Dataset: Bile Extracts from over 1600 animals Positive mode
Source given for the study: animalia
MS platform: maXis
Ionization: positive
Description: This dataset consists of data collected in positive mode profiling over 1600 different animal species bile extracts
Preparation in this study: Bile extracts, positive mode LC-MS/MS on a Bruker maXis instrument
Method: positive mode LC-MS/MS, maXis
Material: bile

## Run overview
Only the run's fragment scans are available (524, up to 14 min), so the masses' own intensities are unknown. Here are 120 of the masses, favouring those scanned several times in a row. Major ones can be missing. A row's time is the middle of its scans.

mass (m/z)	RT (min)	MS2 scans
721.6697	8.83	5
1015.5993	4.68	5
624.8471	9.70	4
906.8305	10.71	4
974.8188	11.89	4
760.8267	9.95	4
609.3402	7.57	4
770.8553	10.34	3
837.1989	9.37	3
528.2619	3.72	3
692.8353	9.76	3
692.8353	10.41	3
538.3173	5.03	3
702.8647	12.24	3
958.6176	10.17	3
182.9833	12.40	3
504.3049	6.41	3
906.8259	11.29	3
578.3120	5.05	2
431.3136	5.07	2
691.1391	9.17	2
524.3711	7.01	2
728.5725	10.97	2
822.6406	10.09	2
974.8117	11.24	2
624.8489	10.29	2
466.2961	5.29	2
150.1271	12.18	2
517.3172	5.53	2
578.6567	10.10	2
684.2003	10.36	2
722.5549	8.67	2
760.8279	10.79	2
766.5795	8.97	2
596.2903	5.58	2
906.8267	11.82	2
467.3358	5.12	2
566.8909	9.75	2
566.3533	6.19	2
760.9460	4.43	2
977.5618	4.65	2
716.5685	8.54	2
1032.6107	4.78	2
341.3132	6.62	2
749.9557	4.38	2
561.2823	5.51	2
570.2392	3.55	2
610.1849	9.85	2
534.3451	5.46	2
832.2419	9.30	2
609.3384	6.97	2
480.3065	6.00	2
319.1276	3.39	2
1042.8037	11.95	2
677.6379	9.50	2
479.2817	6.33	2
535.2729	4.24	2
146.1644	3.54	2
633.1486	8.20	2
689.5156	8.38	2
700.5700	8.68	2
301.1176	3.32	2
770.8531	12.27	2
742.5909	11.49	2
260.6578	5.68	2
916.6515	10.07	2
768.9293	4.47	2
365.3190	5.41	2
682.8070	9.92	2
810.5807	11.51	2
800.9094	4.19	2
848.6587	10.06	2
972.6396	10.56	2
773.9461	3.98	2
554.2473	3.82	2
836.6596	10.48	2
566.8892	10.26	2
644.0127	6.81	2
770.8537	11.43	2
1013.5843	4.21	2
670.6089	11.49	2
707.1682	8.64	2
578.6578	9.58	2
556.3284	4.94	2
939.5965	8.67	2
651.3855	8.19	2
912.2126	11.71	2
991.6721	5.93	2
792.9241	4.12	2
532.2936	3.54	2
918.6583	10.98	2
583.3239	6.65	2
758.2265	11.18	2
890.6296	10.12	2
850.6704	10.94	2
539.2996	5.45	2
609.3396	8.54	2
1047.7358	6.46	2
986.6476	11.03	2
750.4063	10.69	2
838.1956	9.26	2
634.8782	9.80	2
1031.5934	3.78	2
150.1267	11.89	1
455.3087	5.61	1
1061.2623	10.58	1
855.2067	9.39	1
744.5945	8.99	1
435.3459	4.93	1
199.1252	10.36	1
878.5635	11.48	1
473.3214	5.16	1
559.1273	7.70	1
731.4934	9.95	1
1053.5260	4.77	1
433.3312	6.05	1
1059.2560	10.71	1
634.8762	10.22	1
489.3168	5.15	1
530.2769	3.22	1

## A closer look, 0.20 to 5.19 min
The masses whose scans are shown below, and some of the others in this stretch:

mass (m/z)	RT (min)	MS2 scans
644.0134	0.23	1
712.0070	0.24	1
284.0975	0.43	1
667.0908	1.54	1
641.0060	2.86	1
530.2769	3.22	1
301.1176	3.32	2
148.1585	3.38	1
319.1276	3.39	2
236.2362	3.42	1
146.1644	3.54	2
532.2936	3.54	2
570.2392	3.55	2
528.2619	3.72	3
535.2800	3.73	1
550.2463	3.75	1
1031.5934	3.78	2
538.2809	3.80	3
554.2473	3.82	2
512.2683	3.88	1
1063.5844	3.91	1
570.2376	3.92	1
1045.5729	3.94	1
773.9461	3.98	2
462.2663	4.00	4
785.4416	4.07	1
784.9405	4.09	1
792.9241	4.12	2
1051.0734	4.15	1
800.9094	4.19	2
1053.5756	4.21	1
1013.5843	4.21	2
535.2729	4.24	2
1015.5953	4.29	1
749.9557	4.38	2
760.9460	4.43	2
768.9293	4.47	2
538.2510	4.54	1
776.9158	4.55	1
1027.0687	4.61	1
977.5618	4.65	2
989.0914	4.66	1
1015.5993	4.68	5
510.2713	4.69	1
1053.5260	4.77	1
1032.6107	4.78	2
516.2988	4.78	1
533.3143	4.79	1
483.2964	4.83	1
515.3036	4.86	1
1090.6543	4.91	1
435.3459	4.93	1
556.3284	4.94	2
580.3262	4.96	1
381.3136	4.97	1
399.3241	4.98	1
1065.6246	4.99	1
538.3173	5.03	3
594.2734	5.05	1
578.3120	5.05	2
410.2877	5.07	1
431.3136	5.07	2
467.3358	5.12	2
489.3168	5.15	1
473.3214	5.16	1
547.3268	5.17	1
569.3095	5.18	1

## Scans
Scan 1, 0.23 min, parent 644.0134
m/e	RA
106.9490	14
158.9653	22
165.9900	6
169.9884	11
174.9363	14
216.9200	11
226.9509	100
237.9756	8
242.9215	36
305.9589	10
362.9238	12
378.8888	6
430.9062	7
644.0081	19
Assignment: Reads as inorganic or metal-containing ion.

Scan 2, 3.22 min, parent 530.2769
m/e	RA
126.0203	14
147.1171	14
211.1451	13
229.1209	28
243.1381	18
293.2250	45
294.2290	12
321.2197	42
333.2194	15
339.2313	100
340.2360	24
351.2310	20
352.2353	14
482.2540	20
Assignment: Best ion formula, uncertain: C26H44NO8S+.
Assigned peaks: 126.0203 C2H8NO3S+ | 147.1171 C11H15+ | 211.1451 C16H19+ | 229.1209 C15H17O2+ | 293.2250 C19H33S+ | 352.2353 C16H34NO7+ | 482.2540 C25H40NO6S+ (loss of CH4O2)

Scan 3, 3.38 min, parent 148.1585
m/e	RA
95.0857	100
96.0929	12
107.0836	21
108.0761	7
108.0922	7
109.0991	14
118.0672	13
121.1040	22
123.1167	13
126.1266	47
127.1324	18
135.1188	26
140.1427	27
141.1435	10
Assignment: Formula: undetermined. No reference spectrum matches.

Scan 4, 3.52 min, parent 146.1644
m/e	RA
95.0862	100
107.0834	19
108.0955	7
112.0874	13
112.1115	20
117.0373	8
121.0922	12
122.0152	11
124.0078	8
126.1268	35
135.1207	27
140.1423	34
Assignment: Formula: undetermined. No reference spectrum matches.

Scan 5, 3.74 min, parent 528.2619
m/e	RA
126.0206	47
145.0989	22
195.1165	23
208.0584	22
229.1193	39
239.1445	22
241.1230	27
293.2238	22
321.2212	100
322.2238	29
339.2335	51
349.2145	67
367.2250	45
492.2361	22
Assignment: Level 3: related to the [M+H]+ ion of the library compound, CC(CCC(=O)NCCS(=O)(=O)O)C1CCC2C3C(=O)CC4CC(=O)CCC4(C)C3CC(=O)C12C, with +H2O (+18.0106 Da). That gives C26H42NO8S+. The link is tentative.
Assigned peaks: 126.0206 C2H8NO3S+ | 145.0989 C11H13+ | 195.1165 C15H15+ | 492.2361 C26H38NO6S+ (loss of 2 H2O)

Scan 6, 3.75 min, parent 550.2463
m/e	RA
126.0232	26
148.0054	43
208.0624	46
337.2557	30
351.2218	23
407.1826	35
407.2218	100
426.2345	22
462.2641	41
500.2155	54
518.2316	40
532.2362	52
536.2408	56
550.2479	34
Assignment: C26H41NNaO8S+; most likely C26H41NO8S as [M+Na]+. No structure assigned. This scan alone may not settle the call.
Assigned peaks: 126.0232 C2H8NO3S+ | 148.0054 C4H6NO3S+ | 208.0624 C7H14NO4S+ | 532.2362 C26H39NNaO7S+ (loss of H2O) | 550.2479 C26H41NNaO8S+ precursor

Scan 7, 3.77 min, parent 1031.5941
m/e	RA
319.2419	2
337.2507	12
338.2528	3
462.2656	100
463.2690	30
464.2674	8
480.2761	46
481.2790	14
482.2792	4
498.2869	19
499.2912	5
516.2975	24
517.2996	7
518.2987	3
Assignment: Composition C52H91N2O14S2+; not identified further. Likely class: Steroids and steroid derivatives.

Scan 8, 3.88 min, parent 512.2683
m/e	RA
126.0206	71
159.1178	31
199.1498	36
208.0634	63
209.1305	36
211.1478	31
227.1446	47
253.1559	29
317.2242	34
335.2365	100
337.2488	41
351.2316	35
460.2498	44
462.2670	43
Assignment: C26H42NO7S+; most likely C26H41NO7S as [M+H]+. No structure assigned. Likely class: Steroids and steroid derivatives. This scan alone may not settle the call.
Ranked candidates for C26H41NO7S [M+H]+: CC(CCC(=O)NCCS(=O)(=O)O)C1CCC2C3C(=O)CC4CC(O)CCC4(C)C3CC(=O)C12C (in silico) 10% | something else 90%
Assigned peaks: 126.0206 C2H8NO3S+ | 199.1498 C12H23S+ | 208.0634 C7H14NO4S+ | 209.1305 C16H17+ | 211.1478 C16H19+ | 253.1559 C18H21O+ | 317.2242 C24H29+ | 337.2488 C24H33O+

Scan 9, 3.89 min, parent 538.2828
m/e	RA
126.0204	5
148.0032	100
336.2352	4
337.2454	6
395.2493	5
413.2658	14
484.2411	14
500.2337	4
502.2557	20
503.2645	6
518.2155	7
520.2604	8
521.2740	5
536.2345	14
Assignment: Composition C26H45NNaO7S+; not identified further. Likely class: Steroids and steroid derivatives.
Assigned peaks: 126.0204 C2H8NO3S+

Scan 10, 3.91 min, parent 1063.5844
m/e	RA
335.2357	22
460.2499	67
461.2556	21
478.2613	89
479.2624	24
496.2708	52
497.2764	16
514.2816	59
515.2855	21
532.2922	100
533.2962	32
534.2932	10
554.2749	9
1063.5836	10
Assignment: Composition C52H91N2O16S2+; not identified further. Likely class: Steroids and steroid derivatives.

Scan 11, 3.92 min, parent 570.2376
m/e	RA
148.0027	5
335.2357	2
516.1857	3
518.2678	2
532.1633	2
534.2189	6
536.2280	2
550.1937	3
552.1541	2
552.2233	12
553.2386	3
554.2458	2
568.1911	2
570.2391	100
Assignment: Mass differences fit H2O to 552.2233, 2 H2O to 534.2189. Tentative formulas, best first: C36H32N3O4+, score 0.10. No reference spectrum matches.

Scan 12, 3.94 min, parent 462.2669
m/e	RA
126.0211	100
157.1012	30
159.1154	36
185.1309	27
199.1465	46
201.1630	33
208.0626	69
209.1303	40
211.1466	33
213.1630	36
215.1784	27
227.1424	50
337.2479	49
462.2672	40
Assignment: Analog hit: Taurodeoxycholic acid | CC(CCC(=O)NCCS(=O)(=O)O)C1CCC2C3CCC4CC(O)CCC4(C)C3CC(O)C12C | [M+H-2H2O]+ | delta -2.0157 | -H2. That gives C26H40NO4S+. Treat the relationship as a lead only.
Assigned peaks: 126.0211 C2H8NO3S+ | 157.1012 C12H13+ | 159.1154 C12H15+ | 185.1309 C14H17+ | 199.1465 C15H19+ | 201.1630 C15H21+ | 208.0626 C7H14NO4S+ | 209.1303 C16H17+ | 211.1466 C16H19+ | 213.1630 C16H21+ | 215.1784 C16H23+ | 227.1424 C16H19O+ | 337.2479 C24H33O+ | 462.2672 C26H40NO4S+ precursor

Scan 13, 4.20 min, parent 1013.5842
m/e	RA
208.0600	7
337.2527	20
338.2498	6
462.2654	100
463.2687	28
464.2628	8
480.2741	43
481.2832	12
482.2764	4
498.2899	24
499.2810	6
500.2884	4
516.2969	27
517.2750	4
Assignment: Best ion formula, uncertain: C52H89N2O13S2+. Another ion of the same compound would help confirm this.
Assigned peaks: 208.0600 C10H10NO4+

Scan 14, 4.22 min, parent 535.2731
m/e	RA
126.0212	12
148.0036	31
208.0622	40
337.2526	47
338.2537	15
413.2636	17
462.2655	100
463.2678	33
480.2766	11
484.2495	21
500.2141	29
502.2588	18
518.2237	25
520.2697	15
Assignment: Best ion formula, uncertain: C27H44NaO7S+. Another ion of the same compound would help confirm this.

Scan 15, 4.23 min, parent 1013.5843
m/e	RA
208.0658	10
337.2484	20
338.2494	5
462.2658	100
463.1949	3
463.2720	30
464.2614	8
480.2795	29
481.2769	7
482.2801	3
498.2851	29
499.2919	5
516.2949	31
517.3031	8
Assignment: Best ion formula, uncertain: C52H89N2O13S2+. Another ion of the same compound would help confirm this.

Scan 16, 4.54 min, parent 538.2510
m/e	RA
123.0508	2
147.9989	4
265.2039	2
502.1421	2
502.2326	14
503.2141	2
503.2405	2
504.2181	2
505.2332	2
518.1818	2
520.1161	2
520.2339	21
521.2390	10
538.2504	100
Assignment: Mass differences fit H2O + NH3 to 503.2141, 2 H2O to 502.2326. Formula: undetermined. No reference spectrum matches.

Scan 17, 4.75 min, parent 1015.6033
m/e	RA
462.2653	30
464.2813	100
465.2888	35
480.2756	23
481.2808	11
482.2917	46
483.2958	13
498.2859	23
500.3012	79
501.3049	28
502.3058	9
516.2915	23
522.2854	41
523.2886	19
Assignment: Best ion formula, uncertain: C54H88NaO16+. Another ion of the same compound would help confirm this.

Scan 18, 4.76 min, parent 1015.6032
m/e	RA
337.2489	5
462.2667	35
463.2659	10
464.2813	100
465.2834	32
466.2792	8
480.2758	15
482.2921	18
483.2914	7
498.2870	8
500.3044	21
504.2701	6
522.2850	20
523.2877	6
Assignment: Best ion formula, uncertain: C54H88NaO16+. Another ion of the same compound would help confirm this.

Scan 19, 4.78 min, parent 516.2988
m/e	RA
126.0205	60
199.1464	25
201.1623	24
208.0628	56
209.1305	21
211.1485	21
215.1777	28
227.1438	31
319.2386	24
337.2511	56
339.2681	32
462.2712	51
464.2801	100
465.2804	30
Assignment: Composition C26H46NO7S+; not identified further. Likely class: Steroids and steroid derivatives.
Assigned peaks: 126.0205 C2H8NO3S+ | 199.1464 C15H19+ | 201.1623 C15H21+ | 208.0628 C7H14NO4S+ | 209.1305 C16H17+ | 215.1777 C16H23+ | 319.2386 C24H31+ | 465.2804 C26H41O7+

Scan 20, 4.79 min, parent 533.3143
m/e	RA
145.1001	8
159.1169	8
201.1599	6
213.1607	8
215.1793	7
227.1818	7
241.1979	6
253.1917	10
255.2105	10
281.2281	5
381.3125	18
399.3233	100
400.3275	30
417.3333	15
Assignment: C27H49O8S+; most likely C27H48O8S as [M+H]+. No structure assigned. Likely class: Steroids and steroid derivatives.
Ranked candidates for C27H48O8S [M+H]+: 5b-Cyprinol sulfate, CC(CCCC(CO)COS(=O)(=O)O)C1CCC2C3C(O)CC4CC(O)CCC4(C)C3CC(O)C12C 25% | CC(CCCC(CO)CO)C1CCC2C3C(O)CC4CC(OS(=O)(=O)O)CCC4(C)C3CC(O)C12C 9% | CC(CO)C(CCC(C)C1CCC2C3C(O)CC4CC(O)CCC4(C)C3CC(O)C12C)OS(=O)(=O)O (in silico) 3% | something else 63%
Assigned peaks: 145.1001 C11H13+ | 159.1169 C12H15+ | 213.1607 C16H21+ | 227.1818 C14H27S+ | 241.1979 C15H29S+ | 253.1917 C19H25+ | 381.3125 C24H45OS+ | 399.3233 C24H47O2S+ | 417.3333 C24H49O3S+

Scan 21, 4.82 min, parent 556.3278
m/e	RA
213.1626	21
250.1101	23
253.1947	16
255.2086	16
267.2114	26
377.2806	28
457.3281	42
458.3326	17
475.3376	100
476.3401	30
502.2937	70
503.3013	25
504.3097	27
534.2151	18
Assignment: Tentatively CC(CCC(O)C(C)C(=O)NCCS(=O)(=O)O)C1CCC2C3C(O)CC4CC(O)CCC4(C)C3CC(O)C12C or a related isomer (C29H51NO8S, [M+H-H2O]+). Likely class: Steroids and steroid derivatives. This scan alone may not settle the call.
Assigned peaks: 213.1626 C16H21+ | 250.1101 C10H20NO4S+ | 255.2086 C19H27+ | 377.2806 C27H37O+ | 475.3376 C29H47O5+ (loss of H3NO2S) | 502.2937 C29H44NO4S+ (loss of 3 H2O) | 503.3013 C26H47O7S+ (loss of C3H3N)

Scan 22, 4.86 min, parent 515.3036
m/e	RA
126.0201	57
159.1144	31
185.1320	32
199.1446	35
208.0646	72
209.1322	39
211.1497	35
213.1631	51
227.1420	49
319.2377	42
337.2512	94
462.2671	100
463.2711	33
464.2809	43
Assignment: Best ion formula, uncertain: C27H47O7S+.
Assigned peaks: 159.1144 C12H15+ | 185.1320 C14H17+ | 209.1322 C16H17+ | 213.1631 C16H21+ | 227.1420 C16H19O+ | 319.2377 C24H31+

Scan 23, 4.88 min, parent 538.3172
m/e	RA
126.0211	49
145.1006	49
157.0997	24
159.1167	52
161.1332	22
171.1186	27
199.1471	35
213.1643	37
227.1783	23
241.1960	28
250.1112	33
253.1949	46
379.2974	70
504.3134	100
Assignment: Best ion formula, uncertain: C29H48NO6S+.
Assigned peaks: 126.0211 C2H8NO3S+ | 145.1006 C11H13+ | 157.0997 C12H13+ | 159.1167 C12H15+ | 161.1332 C12H17+ | 171.1186 C10H19S+ | 199.1471 C15H19+ | 227.1783 C17H23+ | 250.1112 C10H20NO4S+

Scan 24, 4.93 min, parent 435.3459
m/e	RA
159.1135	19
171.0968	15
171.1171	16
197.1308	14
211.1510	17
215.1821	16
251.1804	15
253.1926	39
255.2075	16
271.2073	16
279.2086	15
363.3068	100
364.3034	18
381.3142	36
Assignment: Composition C27H47O4+; not identified further. This scan alone may not settle the call. Some main peaks are unassigned, so the spectrum may be mixed.

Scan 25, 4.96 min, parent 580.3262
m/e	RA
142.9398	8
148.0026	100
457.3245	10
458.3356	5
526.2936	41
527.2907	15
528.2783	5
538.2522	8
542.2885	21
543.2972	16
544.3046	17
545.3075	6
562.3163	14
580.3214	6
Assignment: C29H51NNaO7S+; most likely C29H51NO7S as [M+Na]+. No structure assigned. Likely class: Steroids and steroid derivatives. This scan alone may not settle the call.
Assigned peaks: 142.9398 C2NaO4S+ | 457.3245 C27H46NaO4+ | 562.3163 C29H49NNaO6S+ (loss of H2O) | 580.3214 C29H51NNaO7S+ precursor

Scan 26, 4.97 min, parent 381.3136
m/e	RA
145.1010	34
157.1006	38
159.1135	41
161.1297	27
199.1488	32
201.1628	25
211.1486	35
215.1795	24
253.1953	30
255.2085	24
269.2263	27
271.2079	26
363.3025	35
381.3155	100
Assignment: Best ion formula, uncertain: C27H41O+. Possibly formed in the source.
Assigned peaks: 145.1010 C11H13+ | 157.1006 C12H13+ | 199.1488 C15H19+ | 201.1628 C15H21+ | 211.1486 C16H19+ | 215.1795 C16H23+ | 253.1953 C19H25+ | 255.2085 C19H27+ | 269.2263 C20H29+ | 363.3025 C27H39+ (loss of H2O) | 381.3155 C27H41O+ precursor

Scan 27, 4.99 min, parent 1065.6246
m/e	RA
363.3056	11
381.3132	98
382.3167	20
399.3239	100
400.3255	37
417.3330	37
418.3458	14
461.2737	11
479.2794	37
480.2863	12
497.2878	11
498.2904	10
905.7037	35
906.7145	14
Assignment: Best ion formula, uncertain: C54H97O16S2+.

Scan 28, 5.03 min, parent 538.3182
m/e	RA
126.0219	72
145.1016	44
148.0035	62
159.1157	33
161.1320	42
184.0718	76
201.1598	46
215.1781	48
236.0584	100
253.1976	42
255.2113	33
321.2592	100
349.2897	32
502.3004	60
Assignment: Mass differences fit 2 H2O to 502.3004. Tentative formulas, best first: C29H48NO6S+, score 0.55. Assuming C29H48NO6S+: fragment formulas: 502.3004 C29H44NO4S+, 253.1976 C16H29S+, 236.0584 C8H14NO5S+, 215.1781 C16H23+, 161.1320 C12H17+, 159.1157 C12H15+, 145.1016 C11H13+, 126.0219 C2H8NO3S+. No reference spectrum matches.

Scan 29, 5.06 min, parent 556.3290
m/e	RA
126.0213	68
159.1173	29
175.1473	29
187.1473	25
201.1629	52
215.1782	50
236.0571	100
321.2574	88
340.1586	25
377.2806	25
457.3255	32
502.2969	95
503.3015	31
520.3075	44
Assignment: Composition C29H50NO7S+; not identified further. Likely class: Steroids and steroid derivatives.
Assigned peaks: 126.0213 C2H8NO3S+ | 159.1173 C12H15+ | 175.1473 C13H19+ | 187.1473 C14H19+ | 201.1629 C15H21+ | 215.1782 C16H23+ | 321.2574 C21H37S+ | 340.1586 C17H26NO4S+ | 377.2806 C27H37O+ | 457.3255 C29H45O4+ | 502.2969 C29H44NO4S+ (loss of 3 H2O) | 520.3075 C29H46NO5S+ (loss of 2 H2O)

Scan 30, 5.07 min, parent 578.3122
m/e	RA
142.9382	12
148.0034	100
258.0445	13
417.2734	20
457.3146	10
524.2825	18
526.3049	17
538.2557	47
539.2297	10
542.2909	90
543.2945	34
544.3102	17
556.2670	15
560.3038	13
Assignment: Composition C29H49NNaO7S+; not identified further. Likely class: Steroids and steroid derivatives.
Assigned peaks: 560.3038 C29H47NNaO6S+ (loss of H2O)

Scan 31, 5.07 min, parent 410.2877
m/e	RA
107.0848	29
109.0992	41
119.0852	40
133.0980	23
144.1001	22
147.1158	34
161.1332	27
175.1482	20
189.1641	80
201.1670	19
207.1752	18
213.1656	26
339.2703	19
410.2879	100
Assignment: Best ion formula, uncertain: C23H40NO5+. This scan alone may not settle the call.
Assigned peaks: 107.0848 C8H11+ | 109.0992 C8H13+ | 119.0852 C9H11+ | 147.1158 C11H15+ | 161.1332 C12H17+ | 175.1482 C13H19+ | 189.1641 C14H21+ | 207.1752 C14H23O+ | 410.2879 C23H40NO5+ precursor

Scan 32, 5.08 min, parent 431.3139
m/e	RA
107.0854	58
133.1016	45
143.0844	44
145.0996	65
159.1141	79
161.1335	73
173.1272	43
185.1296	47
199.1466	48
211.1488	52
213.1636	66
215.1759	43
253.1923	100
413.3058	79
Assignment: [M+H-2H2O]+ of C27H46O6; probably CC(CCCC(CO)C(=O)O)C1CCC2C3C(O)CC4CC(O)CCC4(C)C3CC(O)C12C or a near isomer. Likely class: Steroids and steroid derivatives.
Assigned peaks: 107.0854 C8H11+ | 133.1016 C10H13+ | 143.0844 C11H11+ | 145.0996 C11H13+ | 161.1335 C12H17+ | 185.1296 C14H17+ | 199.1466 C15H19+ | 211.1488 C16H19+ | 213.1636 C16H21+ | 253.1923 C19H25+ | 413.3058 C27H41O3+ (loss of H2O)

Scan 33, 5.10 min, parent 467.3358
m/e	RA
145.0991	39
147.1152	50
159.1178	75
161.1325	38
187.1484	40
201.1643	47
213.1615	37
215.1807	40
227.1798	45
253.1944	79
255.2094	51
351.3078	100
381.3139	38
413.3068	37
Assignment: Elutes with scan 32, and the two masses fit one molecule, C27H46O6, as [M+H-2H2O]+ there and [M+H]+ here. The ion is then C27H47O6+.
Assigned peaks: 145.0991 C11H13+ | 147.1152 C11H15+ | 159.1178 C12H15+ | 161.1325 C12H17+ | 187.1484 C14H19+ | 201.1643 C15H21+ | 213.1615 C16H21+ | 215.1807 C16H23+ | 227.1798 C17H23+ | 253.1944 C19H25+ | 255.2094 C19H27+ | 413.3068 C27H41O3+ (loss of 3 H2O)

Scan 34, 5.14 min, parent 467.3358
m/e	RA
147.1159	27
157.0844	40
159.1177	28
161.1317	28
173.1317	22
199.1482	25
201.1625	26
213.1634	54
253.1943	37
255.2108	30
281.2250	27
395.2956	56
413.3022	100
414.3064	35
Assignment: Appears at about the same time as scan 32, and the two masses fit one molecule, C27H46O6, as [M+H-2H2O]+ there and [M+H]+ here. Without that clue: Neutral formula C27H46O6 ([M+H]+); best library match Varanic acid, SMILES CC(CCC(O)C(C)C(=O)O)C1CCC2C3C(O)CC4CC(O)CCC4(C)C3CC(O)C12C. Belongs to Steroids and steroid derivatives.
Assigned peaks: 147.1159 C11H15+ | 157.0844 C8H13O3+ | 159.1177 C12H15+ | 161.1317 C12H17+ | 173.1317 C13H17+ | 199.1482 C15H19+ | 201.1625 C15H21+ | 213.1634 C16H21+ | 253.1943 C19H25+ | 255.2108 C19H27+ | 395.2956 C27H39O2+ | 413.3022 C27H41O3+ (loss of 3 H2O)

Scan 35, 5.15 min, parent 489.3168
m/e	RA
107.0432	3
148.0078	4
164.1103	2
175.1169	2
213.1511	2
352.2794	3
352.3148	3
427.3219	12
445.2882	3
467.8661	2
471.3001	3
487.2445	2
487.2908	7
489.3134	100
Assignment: Composition C27H46NaO6+; not identified further. This scan alone may not settle the call.

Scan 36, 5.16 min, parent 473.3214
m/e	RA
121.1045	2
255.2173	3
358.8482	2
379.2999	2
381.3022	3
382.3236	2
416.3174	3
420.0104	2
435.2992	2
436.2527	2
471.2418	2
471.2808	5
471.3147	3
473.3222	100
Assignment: Best ion formula, uncertain: C29H45O5+. This scan alone may not settle the call.

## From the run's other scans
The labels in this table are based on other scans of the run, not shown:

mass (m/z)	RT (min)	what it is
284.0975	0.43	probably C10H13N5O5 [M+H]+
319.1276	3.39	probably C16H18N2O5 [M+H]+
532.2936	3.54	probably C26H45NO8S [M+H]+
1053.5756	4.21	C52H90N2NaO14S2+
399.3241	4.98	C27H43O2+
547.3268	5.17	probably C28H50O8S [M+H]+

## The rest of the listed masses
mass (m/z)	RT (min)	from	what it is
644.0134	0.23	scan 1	probably an inorganic or metal-containing ion
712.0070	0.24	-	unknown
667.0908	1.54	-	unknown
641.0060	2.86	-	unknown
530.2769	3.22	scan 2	tentatively C26H44NO8S+
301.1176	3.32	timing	probably [M+H-H2O]+ of the molecule that gives 319.1276 (C16H18N2O5)
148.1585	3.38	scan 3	unknown
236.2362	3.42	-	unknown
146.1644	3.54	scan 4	unknown
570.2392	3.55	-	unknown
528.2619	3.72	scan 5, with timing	probably [M+H]+ of the molecule that gives 550.2463 (C26H41NO8S)
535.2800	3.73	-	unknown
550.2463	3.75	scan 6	probably C26H41NO8S [M+Na]+
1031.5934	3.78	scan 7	C52H91N2O14S2+
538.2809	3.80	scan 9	C26H45NNaO7S+
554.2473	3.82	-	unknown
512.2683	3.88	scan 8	probably C26H41NO7S [M+H]+
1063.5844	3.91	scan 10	C52H91N2O16S2+
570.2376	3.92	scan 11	unknown
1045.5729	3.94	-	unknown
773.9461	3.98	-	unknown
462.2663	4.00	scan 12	C26H40NO4S+
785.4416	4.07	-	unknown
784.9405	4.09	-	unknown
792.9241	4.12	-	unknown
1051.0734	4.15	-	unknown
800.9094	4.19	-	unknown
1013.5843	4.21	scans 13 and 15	tentatively C52H89N2O13S2+
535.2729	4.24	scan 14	tentatively C27H44NaO7S+
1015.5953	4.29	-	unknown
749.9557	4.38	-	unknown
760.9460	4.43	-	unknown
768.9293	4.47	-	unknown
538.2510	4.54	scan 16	unknown
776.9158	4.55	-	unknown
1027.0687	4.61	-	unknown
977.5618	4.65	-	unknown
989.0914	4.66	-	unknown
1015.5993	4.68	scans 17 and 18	tentatively C54H88NaO16+
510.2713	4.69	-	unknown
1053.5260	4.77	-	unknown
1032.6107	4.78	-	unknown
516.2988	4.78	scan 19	C26H46NO7S+
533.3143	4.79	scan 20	probably C27H48O8S [M+H]+
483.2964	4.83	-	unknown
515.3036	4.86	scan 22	tentatively C27H47O7S+
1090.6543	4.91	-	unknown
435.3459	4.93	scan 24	probably C27H47O4+ (the spectrum may be mixed)
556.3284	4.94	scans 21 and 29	tentatively CC(CCC(O)C(C)C(=O)NCCS(=O)(=O)O)C1CCC2C3C(O)CC4CC(O)CCC4(C)C3CC(O)C12C or an isomer, C29H51NO8S [M+H-H2O]+
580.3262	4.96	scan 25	probably C29H51NO7S [M+Na]+
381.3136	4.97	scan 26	tentatively C27H41O+
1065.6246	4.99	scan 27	tentatively C54H97O16S2+
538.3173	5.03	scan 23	tentatively C29H48NO6S+
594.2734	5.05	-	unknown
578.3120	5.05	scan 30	C29H49NNaO7S+
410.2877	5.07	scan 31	tentatively C23H40NO5+
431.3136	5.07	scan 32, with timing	likely CC(CCCC(CO)C(=O)O)C1CCC2C3C(O)CC4CC(O)CCC4(C)C3CC(O)C12C or an isomer, C27H46O6 [M+H-2H2O]+, though it may just be [M+H-2H2O]+ of the molecule that gives 467.3358 (putatively Varanic acid)
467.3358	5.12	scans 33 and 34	putatively Varanic acid, C27H46O6 [M+H]+
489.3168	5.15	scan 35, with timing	probably [M+Na]+ of the molecule that gives 467.3358 (putatively Varanic acid)
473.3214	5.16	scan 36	tentatively C29H45O5+
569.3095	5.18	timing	probably [M+Na]+ of the molecule that gives 547.3268 (C28H50O8S)

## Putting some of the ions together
- At 3.39 min, 2 masses probably come from one molecule, C16H18N2O5: 319.1276 [M+H]+ and 301.1176 [M+H-H2O]+.
- At 3.75 min, 2 masses probably come from one molecule, C26H41NO8S: 550.2463 [M+Na]+ and 528.2619 [M+H]+.
- At 5.12 min, 2 masses probably come from one molecule, putatively Varanic acid (C27H46O6): 467.3358 [M+H]+ and 489.3168 [M+Na]+.
- At 5.17 min, 2 masses probably come from one molecule, C28H50O8S: 547.3268 [M+H]+ and 569.3095 [M+Na]+.